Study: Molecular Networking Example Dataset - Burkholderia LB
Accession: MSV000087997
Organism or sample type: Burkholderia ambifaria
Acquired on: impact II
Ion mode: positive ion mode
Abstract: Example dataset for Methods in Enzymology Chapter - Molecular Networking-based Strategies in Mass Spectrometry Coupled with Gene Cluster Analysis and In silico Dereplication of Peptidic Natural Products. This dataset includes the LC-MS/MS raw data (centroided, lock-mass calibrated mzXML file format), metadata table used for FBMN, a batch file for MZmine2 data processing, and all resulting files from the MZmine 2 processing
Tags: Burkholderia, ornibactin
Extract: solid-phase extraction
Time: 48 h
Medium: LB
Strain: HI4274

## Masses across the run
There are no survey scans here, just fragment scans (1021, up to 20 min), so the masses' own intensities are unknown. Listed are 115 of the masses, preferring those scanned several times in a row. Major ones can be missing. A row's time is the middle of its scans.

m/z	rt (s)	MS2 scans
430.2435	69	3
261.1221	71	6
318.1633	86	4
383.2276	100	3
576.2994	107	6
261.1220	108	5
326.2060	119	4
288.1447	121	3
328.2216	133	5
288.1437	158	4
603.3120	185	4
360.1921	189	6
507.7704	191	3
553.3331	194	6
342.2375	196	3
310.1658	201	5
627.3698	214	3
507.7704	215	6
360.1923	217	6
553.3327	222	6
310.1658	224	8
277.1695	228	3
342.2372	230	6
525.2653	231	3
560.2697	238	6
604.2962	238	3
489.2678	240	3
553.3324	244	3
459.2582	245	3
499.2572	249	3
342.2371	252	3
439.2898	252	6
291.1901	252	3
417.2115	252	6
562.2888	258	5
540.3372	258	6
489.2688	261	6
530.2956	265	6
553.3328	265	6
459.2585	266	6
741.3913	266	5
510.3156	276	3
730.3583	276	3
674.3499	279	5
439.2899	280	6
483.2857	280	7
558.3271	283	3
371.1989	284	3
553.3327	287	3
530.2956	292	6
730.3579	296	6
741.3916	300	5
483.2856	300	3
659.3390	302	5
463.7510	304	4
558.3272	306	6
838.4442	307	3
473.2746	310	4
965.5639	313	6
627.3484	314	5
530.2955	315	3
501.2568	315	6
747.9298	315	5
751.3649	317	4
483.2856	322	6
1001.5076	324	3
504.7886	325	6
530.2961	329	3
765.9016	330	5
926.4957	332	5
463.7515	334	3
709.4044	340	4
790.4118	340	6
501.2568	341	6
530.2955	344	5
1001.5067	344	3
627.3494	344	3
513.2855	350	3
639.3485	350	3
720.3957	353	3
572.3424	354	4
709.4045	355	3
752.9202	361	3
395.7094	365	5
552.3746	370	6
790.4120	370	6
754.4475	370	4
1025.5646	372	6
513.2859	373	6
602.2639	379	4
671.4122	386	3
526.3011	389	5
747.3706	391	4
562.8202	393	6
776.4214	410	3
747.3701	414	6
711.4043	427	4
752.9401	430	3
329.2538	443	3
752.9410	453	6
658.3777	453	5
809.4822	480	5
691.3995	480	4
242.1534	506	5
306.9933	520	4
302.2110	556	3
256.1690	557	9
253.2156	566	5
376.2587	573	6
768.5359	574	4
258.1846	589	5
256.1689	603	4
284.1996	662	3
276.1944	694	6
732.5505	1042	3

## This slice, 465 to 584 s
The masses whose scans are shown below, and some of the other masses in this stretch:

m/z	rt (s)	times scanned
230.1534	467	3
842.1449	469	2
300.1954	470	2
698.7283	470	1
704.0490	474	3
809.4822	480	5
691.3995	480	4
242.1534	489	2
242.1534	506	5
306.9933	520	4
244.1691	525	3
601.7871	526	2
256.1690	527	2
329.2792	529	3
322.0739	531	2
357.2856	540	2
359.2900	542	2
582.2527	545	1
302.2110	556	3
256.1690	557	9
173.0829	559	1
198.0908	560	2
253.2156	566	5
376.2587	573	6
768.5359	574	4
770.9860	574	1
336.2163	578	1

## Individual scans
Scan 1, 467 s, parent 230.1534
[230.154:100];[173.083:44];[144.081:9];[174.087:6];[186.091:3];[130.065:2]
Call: [M+H]+ of C15H19NO; best candidate, uncertain: 3-Methyl-2-pentyl-1H-quinolin-4-one, CCCCCc1[nH]c2ccccc2c(=O)c1C.
Peaks: 130.065 C9H8N+ | 144.081 C10H10N+ | 186.091 C12H12NO+ | 230.154 C15H20NO+ (precursor)
Structure candidates for C15H19NO [M+H]+, most likely first: 3-Methyl-2-pentyl-1H-quinolin-4-one, CCCCCc1[nH]c2ccccc2c(=O)c1C: 62% | 1-Methyl-2-pentyl-4(1H)-quinolinone, CCCCCc1cc(=O)c2ccccc2n1C: 4% | 2-methyl-3-pentyl-1H-quinolin-4-one, CCCCCc1c(C)[nH]c2ccccc2c1=O: 4% | none of these: 30%

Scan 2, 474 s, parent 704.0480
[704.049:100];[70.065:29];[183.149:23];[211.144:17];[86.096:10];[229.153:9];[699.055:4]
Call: Low-mass fragments fit 86.096 C5H12N+, 70.065 C4H8N+. Often a marker: 86.096 (leucine or isoleucine immonium), 70.065 (proline immonium); isomers are possible.

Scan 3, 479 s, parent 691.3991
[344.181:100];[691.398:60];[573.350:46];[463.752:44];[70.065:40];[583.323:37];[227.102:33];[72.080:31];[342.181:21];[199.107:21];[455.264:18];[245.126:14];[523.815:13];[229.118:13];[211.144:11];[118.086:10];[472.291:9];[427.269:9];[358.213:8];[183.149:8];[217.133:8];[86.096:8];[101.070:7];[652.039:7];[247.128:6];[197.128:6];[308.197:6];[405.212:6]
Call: Low-mass fragments fit 118.086 C5H12NO2+, 101.070 C4H9N2O+, 86.096 C5H12N+, 72.080 C4H10N+, 70.065 C4H8N+. Often a marker: 70.065 (proline immonium); isomers are possible.

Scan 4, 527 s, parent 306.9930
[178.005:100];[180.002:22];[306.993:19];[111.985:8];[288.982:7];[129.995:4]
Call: [M+H]+ of C13H7ClN2O3S; a weak lead is O=C(O)c1csc(C(=O)c2c[nH]c3ccc(Cl)cc23)n1 or something close to it. Class: Indoles and derivatives.
Peaks: 111.985 C4H2NOS+ | 129.995 C4H4NO2S+ | 178.005 C9H5ClNO+ | 288.982 C13H6ClN2O2S+ | 306.993 C13H8ClN2O3S+ (precursor)
Structure candidates for C13H7ClN2O3S [M+H]+, most likely first: O=C(O)c1csc(C(=O)c2c[nH]c3ccc(Cl)cc23)n1: 35% | O=C(O)c1csc(C(=O)c2c[nH]c3cccc(Cl)c23)n1 (in silico): 6% | O=C(O)c1csc(C(=O)c2c[nH]c3c(Cl)cccc23)n1 (in silico): 4% | none of these: 55%

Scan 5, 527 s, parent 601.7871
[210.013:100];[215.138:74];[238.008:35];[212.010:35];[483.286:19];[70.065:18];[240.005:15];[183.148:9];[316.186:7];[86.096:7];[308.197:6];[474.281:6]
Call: Low-mass fragments fit 86.096 C5H12N+, 70.065 C4H8N+. Often a marker: 70.065 (proline immonium); isomers are possible.

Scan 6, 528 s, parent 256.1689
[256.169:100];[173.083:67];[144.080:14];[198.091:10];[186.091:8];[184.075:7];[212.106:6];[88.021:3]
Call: [M+H]+ of C17H21NO. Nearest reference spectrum 2-(2-Heptenyl)-3-methyl-4-quinolinol, CCCCC=CCc1[nH]c2ccccc2c(=O)c1C; the fit is partial, so an isomer is as likely.
Peaks: 144.080 C10H10N+ | 184.075 C12H10NO+ | 186.091 C12H12NO+ | 198.091 C13H12NO+ | 212.106 C14H14NO+ | 256.169 C17H22NO+ (precursor)

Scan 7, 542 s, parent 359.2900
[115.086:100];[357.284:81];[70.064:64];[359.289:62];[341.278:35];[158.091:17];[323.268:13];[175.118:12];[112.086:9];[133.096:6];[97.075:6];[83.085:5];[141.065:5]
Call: Likely 3-hydroxytetradecanoyl ornithine, CCCCCCCCCCCC(O)CC(=O)NC(CCCN)C(=O)O or a close isomer (C19H38N2O4, [M+H]+).
Peaks: 70.064 C4H8N+ | 83.085 C6H11+ | 97.075 C5H9N2+ | 115.086 C5H11N2O+ | 133.096 C5H13N2O2+ | 141.065 C6H9N2O2+ | 323.268 C19H35N2O2+ | 341.278 C19H37N2O3+

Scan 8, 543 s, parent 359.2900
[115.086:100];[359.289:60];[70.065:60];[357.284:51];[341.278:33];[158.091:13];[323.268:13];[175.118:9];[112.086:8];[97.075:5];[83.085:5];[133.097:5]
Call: Likely 3-hydroxytetradecanoyl ornithine, CCCCCCCCCCCC(O)CC(=O)NC(CCCN)C(=O)O or a close isomer (C19H38N2O4, [M+H]+). Class: Carboxylic acids and derivatives.
Peaks: 70.065 C4H8N+ | 83.085 C6H11+ | 97.075 C5H9N2+ | 115.086 C5H11N2O+ | 133.097 C5H13N2O2+ | 323.268 C19H35N2O2+ | 341.278 C19H37N2O3+

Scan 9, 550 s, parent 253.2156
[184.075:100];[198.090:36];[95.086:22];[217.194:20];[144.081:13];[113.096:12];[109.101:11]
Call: Losses from the precursor: 2 H2O to 217.194. Low-mass fragments fit 95.086 C7H11+.

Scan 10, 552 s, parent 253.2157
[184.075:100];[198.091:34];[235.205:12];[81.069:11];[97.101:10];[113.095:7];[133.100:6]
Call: Losses from the precursor: H2O to 235.205. Low-mass fragments fit 97.101 C7H13+.

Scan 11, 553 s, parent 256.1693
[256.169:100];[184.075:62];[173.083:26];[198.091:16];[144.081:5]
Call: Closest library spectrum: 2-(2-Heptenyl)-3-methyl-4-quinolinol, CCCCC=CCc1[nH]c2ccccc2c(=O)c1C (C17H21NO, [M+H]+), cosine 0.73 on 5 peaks; too weak to name it. Formula candidates: C17H22NO+ 0.84. Top candidate: [M+H]+ of C17H21NO. Assuming C17H22NO+: fragment formulas: 198.091 C13H12NO+, 184.075 C12H10NO+, 144.081 C10H10N+.

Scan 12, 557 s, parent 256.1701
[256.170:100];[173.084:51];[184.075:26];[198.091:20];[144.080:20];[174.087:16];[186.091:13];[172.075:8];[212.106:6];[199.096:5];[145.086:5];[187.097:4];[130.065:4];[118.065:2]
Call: Formula candidates: C17H22NO+ 0.55. Top candidate: [M+H]+ of C17H21NO. Assuming C17H22NO+: assigned product ions: 212.106 C14H14NO+, 198.091 C13H12NO+, 186.091 C12H12NO+, 184.075 C12H10NO+, 172.075 C11H10NO+, 144.080 C10H10N+, 130.065 C9H8N+, 118.065 C8H8N+.

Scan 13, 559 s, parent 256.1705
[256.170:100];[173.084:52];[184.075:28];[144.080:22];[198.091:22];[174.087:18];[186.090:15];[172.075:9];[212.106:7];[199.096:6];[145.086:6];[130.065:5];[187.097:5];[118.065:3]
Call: Formula candidates: C17H22NO+ 0.48. Low-mass fragments fit 144.080 C10H10N+, 130.065 C9H8N+, 118.065 C8H8N+.

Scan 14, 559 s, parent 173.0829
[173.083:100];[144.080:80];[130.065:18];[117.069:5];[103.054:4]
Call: Low-mass fragments fit 144.080 C10H10N+, 130.065 C9H8N+, 117.069 C9H9+, 103.054 C8H7+. Often a marker: 130.065 (indole methylene); isomers are possible.

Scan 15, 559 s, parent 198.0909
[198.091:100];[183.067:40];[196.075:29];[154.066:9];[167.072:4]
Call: Likely formula C13H11NO ([M+H]+, ion C13H12NO+).
Peaks: 154.066 C11H8N+ | 198.091 C13H12NO+ (precursor)

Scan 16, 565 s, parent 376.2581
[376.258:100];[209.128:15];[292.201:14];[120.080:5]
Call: Likely CC(C)(C)C(=O)Nc1cc(NC(=O)C(C)(C)C)cc(NC(=O)C(C)(C)C)c1 (C21H33N3O3, [M+H]+).
Peaks: 120.080 C8H10N+ | 209.128 C11H17N2O2+ | 292.201 C16H26N3O2+ | 376.258 C21H34N3O3+ (precursor)
Structure candidates for C21H33N3O3 [M+H]+, most likely first: CC(C)(C)C(=O)Nc1cc(NC(=O)C(C)(C)C)cc(NC(=O)C(C)(C)C)c1: 78% | none of these: 22%

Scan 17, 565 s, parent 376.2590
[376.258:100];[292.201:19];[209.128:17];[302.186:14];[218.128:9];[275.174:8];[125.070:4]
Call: [M+H]+ of C21H33N3O3; best candidate, uncertain: CC(C)(C)C(=O)Nc1cc(NC(=O)C(C)(C)C)cc(NC(=O)C(C)(C)C)c1. Class: Benzene and substituted derivatives.
Peaks: 125.070 C6H9N2O+ | 209.128 C11H17N2O2+ | 218.128 C12H16N3O+ | 275.174 C16H23N2O2+ | 292.201 C16H26N3O2+ | 302.186 C17H24N3O2+ | 376.258 C21H34N3O3+ (precursor)
Structure candidates for C21H33N3O3 [M+H]+, most likely first: CC(C)(C)C(=O)Nc1cc(NC(=O)C(C)(C)C)cc(NC(=O)C(C)(C)C)c1: 68% | none of these: 32%

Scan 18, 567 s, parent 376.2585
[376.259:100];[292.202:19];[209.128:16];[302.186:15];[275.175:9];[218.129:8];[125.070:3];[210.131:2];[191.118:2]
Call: [M+H]+ of C21H33N3O3; best candidate, uncertain: CC(C)(C)C(=O)Nc1cc(NC(=O)C(C)(C)C)cc(NC(=O)C(C)(C)C)c1.
Peaks: 125.070 C6H9N2O+ | 191.118 C11H15N2O+ | 209.128 C11H17N2O2+ | 218.129 C12H16N3O+ | 275.175 C16H23N2O2+ | 292.202 C16H26N3O2+ | 302.186 C17H24N3O2+ | 376.259 C21H34N3O3+ (precursor)
Structure candidates for C21H33N3O3 [M+H]+, most likely first: CC(C)(C)C(=O)Nc1cc(NC(=O)C(C)(C)C)cc(NC(=O)C(C)(C)C)c1: 69% | none of these: 31%

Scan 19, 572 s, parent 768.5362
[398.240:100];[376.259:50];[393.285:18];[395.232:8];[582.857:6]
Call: Appears at about the same time as scan 16, and the two masses fit one molecule, C21H33N3O3, as [M+H]+ there and [2M+NH4]+ here. So this ion is probably C42H70N7O6+.
Peaks: 395.232 C24H31N2O3+

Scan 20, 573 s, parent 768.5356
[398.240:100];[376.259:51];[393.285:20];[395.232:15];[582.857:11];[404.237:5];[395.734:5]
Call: Appears at about the same time as scan 16, and together they fit one molecule, C21H33N3O3, as [M+H]+ there and [2M+NH4]+ here. So this ion is probably C42H70N7O6+.

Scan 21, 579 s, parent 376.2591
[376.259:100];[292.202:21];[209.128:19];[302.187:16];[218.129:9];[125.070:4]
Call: Likely CC(C)(C)C(=O)Nc1cc(NC(=O)C(C)(C)C)cc(NC(=O)C(C)(C)C)c1 (C21H33N3O3, [M+H]+).
Peaks: 125.070 C6H9N2O+ | 209.128 C11H17N2O2+ | 218.129 C12H16N3O+ | 292.202 C16H26N3O2+ | 302.187 C17H24N3O2+ | 376.259 C21H34N3O3+ (precursor)
Structure candidates for C21H33N3O3 [M+H]+, most likely first: CC(C)(C)C(=O)Nc1cc(NC(=O)C(C)(C)C)cc(NC(=O)C(C)(C)C)c1: 72% | none of these: 28%

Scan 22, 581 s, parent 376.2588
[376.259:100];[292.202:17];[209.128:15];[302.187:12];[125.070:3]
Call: Likely CC(C)(C)C(=O)Nc1cc(NC(=O)C(C)(C)C)cc(NC(=O)C(C)(C)C)c1 (C21H33N3O3, [M+H]+). Class: Benzene and substituted derivatives.
Peaks: 125.070 C6H9N2O+ | 209.128 C11H17N2O2+ | 292.202 C16H26N3O2+ | 302.187 C17H24N3O2+ | 376.259 C21H34N3O3+ (precursor)
Structure candidates for C21H33N3O3 [M+H]+, most likely first: CC(C)(C)C(=O)Nc1cc(NC(=O)C(C)(C)C)cc(NC(=O)C(C)(C)C)c1: 72% | none of these: 28%

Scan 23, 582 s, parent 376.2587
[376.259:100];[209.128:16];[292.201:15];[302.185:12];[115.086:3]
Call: Likely formula C21H33N3O3 ([M+H]+, ion C21H34N3O3+).
Peaks: 115.086 C5H11N2O+ | 209.128 C11H17N2O2+ | 292.201 C16H26N3O2+ | 302.185 C17H24N3O2+ | 376.259 C21H34N3O3+ (precursor)
Structure candidates for C21H33N3O3 [M+H]+, most likely first: CC(C)(C)C(=O)Nc1cc(NC(=O)C(C)(C)C)cc(NC(=O)C(C)(C)C)c1: 45% | N-[3,5-bis(2-methylbutanoylamino)phenyl]-2-methylbutanamide, CCC(C)C(=O)Nc1cc(NC(=O)C(C)CC)cc(NC(=O)C(C)CC)c1: 7% | CC(C)(C)C(=O)Nc1ccc(NC(=O)C(C)(C)C)c(NC(=O)C(C)(C)C)c1: 4% | N-[3,5-bis(3-methylbutanoylamino)phenyl]-3-methylbutanamide, CC(C)CC(=O)Nc1cc(NC(=O)CC(C)C)cc(NC(=O)CC(C)C)c1: 4% | none of these: 40%

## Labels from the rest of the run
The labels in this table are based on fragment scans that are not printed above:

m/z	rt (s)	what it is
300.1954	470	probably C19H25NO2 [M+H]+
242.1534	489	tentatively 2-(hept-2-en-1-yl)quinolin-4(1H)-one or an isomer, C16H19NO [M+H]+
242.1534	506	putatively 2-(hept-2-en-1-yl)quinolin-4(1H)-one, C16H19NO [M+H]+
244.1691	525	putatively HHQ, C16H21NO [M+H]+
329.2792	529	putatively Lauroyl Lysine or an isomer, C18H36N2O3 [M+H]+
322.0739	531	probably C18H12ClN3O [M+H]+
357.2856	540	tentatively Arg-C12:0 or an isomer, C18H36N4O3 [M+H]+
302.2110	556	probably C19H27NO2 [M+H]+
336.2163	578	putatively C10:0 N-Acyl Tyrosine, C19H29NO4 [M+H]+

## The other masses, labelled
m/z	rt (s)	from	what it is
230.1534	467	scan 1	tentatively 3-Methyl-2-pentyl-1H-quinolin-4-one, C15H19NO [M+H]+
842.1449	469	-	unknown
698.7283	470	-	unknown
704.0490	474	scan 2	unknown
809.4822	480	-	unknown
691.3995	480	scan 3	unknown
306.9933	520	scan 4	tentatively O=C(O)c1csc(C(=O)c2c[nH]c3ccc(Cl)cc23)n1 or an isomer, C13H7ClN2O3S [M+H]+
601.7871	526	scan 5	unknown
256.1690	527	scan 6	tentatively 2-(2-Heptenyl)-3-methyl-4-quinolinol or an isomer, C17H21NO [M+H]+
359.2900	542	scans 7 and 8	likely 3-hydroxytetradecanoyl ornithine or an isomer, C19H38N2O4 [M+H]+
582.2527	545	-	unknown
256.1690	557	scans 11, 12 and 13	unknown
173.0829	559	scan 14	unknown
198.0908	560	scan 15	probably C13H11NO [M+H]+
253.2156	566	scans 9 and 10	unknown
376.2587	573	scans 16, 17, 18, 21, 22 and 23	likely CC(C)(C)C(=O)Nc1cc(NC(=O)C(C)(C)C)cc(NC(=O)C(C)(C)C)c1, C21H33N3O3 [M+H]+, usually a lab contaminant
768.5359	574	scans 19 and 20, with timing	probably [2M+NH4]+ of the molecule that gives 376.2587 (C21H33N3O3), usually a lab contaminant
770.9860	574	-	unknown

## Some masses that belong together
- At 573 s, 2 masses probably come from one molecule, likely CC(C)(C)C(=O)Nc1cc(NC(=O)C(C)(C)C)cc(NC(=O)C(C)(C)C)c1 (C21H33N3O3), usually a lab contaminant: 376.2587 [M+H]+ and 768.5359 [2M+NH4]+.